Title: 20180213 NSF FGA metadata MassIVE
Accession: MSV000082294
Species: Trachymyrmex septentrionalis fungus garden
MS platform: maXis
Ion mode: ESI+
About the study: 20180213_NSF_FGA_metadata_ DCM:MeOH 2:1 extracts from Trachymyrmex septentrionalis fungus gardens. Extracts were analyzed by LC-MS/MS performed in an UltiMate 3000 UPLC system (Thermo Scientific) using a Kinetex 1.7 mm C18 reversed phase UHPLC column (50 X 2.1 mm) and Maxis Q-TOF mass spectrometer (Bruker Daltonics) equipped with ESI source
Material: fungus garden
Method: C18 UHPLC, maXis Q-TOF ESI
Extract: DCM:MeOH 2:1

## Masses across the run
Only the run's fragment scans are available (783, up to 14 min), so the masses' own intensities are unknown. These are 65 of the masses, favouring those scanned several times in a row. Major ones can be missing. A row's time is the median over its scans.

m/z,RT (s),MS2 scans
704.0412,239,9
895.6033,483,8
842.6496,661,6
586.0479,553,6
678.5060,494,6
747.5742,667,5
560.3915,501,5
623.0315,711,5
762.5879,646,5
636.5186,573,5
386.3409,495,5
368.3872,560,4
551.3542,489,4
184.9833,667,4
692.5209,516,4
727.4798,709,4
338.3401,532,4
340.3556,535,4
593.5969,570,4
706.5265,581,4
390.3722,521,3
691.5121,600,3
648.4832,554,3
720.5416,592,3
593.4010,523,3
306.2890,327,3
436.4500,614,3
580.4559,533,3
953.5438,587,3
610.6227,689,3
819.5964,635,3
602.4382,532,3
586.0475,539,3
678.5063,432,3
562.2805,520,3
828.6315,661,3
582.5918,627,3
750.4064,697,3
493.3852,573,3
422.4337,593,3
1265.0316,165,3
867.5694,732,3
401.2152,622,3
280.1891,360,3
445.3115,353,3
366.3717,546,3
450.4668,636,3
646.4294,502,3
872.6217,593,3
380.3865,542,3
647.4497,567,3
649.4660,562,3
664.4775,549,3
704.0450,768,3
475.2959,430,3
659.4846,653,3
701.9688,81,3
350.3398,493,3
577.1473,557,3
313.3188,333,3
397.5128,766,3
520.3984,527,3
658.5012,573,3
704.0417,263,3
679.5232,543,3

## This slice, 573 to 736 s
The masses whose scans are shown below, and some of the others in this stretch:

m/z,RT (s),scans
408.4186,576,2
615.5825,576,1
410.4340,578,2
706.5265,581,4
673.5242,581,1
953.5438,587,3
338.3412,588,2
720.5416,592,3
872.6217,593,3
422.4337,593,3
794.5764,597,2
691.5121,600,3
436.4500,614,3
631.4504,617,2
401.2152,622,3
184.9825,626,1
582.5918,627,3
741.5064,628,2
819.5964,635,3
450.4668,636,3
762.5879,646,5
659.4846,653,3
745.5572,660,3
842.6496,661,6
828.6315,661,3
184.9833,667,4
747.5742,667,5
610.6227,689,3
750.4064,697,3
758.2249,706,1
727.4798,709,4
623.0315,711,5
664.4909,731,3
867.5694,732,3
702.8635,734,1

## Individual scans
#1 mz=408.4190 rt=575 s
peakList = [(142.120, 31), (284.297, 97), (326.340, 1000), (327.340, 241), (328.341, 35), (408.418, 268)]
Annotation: C27H54NO+; most likely C27H53NO as [M+H]+. No structure assigned. Likely class: Fatty Acyls.
Peaks:
408.418 C27H54NO+ (precursor)
326.340 C21H44NO+ (C6H10 lost)

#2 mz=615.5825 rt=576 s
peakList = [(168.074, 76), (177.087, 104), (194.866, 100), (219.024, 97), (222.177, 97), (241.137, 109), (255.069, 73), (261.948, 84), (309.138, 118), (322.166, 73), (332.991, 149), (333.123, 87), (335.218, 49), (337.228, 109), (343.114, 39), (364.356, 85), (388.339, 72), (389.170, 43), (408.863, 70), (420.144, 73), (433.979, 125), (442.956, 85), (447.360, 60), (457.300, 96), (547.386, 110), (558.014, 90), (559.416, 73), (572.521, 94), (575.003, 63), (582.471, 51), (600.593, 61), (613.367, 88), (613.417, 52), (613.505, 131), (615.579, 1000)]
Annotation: Ion formula C38H76N2NaO2+; adduct and structure open. Another ion of the same compound would help confirm this.

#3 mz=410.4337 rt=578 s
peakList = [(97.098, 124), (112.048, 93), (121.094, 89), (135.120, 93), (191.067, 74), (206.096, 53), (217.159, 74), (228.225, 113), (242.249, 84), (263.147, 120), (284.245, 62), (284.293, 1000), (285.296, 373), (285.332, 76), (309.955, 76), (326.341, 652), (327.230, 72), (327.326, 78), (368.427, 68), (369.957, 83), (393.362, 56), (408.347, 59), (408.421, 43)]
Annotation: Tentatively N-nonyloctadecanamide, CCCCCCCCCCCCCCCCCC(=O)NCCCCCCCCC or a related isomer (C27H55NO, [M+H]+). Likely class: Fatty Acyls.
Peaks:
326.341 C21H44NO+ (C6H12 lost)
284.293 C18H38NO+
242.249 C15H32NO+

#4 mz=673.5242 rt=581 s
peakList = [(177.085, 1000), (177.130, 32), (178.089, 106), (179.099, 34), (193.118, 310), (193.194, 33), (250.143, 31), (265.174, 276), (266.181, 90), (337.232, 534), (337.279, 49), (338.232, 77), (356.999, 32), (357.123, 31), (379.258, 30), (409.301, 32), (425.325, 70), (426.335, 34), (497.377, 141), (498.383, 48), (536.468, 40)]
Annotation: Ranked ion formulas (unconfirmed): C35H75N2NaO6P+ 0.13. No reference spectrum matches.

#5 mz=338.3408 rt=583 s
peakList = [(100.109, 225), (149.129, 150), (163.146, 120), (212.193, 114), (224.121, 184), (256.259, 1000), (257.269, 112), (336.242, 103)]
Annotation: Ion formula C22H44NO+; adduct and structure open. A better scan would help confirm this. Much of the strong signal is not assigned to this ion.

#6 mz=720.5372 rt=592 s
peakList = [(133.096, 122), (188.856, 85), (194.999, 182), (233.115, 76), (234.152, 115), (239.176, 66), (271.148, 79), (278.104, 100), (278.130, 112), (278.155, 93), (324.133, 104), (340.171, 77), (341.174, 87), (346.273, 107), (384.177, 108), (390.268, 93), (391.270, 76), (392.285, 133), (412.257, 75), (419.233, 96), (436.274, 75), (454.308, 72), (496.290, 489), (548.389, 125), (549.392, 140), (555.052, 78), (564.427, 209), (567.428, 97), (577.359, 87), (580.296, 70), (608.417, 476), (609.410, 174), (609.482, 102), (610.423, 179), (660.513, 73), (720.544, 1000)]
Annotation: Neutral losses: C2H4O2 to 660.513. By mass alone: 133.096 C5H13N2O2+. Formula: undetermined. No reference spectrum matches.

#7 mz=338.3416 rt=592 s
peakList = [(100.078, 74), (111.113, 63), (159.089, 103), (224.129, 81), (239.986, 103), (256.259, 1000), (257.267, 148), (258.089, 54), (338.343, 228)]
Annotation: Ion formula probably C22H44NO+. A better scan would help confirm this. Much of the strong signal is not assigned to this ion.

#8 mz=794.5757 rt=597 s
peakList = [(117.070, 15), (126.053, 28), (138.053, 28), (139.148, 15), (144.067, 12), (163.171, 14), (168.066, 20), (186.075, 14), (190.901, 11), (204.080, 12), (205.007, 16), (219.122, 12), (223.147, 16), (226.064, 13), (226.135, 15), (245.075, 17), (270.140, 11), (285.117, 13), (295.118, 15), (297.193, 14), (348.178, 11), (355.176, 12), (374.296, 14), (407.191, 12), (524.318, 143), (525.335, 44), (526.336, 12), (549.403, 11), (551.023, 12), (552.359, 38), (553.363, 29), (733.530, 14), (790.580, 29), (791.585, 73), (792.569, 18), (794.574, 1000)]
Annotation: By mass alone: 139.148 C10H19+, 117.070 C9H9+. Formula: undetermined. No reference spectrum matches.

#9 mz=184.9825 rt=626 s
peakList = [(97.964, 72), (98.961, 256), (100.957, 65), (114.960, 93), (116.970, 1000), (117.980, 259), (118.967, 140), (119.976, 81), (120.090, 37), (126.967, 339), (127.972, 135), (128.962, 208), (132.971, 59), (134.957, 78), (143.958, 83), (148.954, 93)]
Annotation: Reads as inorganic or metal-containing ion.

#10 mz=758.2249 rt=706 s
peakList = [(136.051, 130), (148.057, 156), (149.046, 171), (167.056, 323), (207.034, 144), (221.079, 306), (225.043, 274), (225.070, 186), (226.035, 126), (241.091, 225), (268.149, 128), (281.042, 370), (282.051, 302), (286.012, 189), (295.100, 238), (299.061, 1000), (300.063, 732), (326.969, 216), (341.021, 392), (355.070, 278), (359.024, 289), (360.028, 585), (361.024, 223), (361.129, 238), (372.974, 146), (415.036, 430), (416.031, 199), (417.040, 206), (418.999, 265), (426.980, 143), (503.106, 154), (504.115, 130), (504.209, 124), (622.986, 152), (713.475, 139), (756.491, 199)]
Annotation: Reads as siloxane background ion. A better scan would help confirm this.

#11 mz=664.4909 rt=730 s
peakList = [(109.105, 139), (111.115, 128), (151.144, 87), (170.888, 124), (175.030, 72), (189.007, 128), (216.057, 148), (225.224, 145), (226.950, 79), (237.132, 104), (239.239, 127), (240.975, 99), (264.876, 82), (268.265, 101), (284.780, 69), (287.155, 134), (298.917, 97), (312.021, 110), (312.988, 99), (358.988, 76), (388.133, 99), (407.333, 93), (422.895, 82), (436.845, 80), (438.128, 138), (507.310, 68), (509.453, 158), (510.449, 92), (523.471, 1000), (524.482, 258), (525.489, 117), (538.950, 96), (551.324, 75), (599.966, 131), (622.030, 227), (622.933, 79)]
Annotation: Lipid: PE 30:0 (C35H70NO8P, [M+H]+).
Peaks:
525.489 C33H65O4+
523.471 C33H63O4+
510.449 C31H60NO4+
509.453 C32H61O4+
507.310 C25H48O8P+
268.265 C17H34NO+
111.115 C8H15+

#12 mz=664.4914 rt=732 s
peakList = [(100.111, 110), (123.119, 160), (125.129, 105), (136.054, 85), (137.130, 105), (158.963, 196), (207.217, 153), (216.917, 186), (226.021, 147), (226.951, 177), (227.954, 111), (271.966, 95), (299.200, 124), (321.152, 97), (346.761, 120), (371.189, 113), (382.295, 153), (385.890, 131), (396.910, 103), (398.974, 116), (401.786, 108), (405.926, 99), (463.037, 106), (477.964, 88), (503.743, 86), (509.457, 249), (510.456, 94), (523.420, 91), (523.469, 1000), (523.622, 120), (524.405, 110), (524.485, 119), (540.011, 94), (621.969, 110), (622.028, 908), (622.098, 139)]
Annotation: [M+H]+ of PE 30:0, C35H70NO8P (rule-based lipid annotation). Sum composition; the individual chains are not resolved.
Peaks:
524.405 C27H59NO6P+
523.469 C33H63O4+
509.457 C32H61O4+
382.295 C22H40NO4+
299.200 C20H27O2+
100.111 C6H14N+

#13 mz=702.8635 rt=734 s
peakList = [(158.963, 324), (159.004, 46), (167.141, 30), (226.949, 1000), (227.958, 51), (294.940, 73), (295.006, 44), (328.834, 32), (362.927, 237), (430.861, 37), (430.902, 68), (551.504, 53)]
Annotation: Reads as salt cluster ion.

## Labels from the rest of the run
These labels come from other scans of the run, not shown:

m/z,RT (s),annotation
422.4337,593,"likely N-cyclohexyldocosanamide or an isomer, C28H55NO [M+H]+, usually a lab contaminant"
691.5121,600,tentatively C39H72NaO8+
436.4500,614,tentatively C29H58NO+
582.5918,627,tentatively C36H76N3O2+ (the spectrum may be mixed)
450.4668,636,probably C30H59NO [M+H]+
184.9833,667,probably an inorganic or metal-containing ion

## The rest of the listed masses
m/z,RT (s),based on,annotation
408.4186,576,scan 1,probably C27H53NO [M+H]+
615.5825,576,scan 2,probably C38H76N2NaO2+
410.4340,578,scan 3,"tentatively N-nonyloctadecanamide or an isomer, C27H55NO [M+H]+"
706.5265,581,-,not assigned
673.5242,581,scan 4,not assigned
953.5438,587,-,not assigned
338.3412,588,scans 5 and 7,probably C22H44NO+ (the spectrum may be mixed)
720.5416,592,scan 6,not assigned
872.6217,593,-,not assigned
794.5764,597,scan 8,not assigned
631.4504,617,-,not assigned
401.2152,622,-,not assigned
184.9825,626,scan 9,probably an inorganic or metal-containing ion
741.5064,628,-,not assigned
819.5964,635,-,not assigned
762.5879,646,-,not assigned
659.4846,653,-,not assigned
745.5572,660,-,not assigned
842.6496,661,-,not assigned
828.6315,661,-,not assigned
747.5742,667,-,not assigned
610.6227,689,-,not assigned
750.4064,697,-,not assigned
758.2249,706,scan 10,probably a siloxane background ion
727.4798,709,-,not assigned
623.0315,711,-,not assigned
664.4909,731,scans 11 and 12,"PE 30:0, C35H70NO8P [M+H]+"
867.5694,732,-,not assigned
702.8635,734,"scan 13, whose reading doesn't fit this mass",not assigned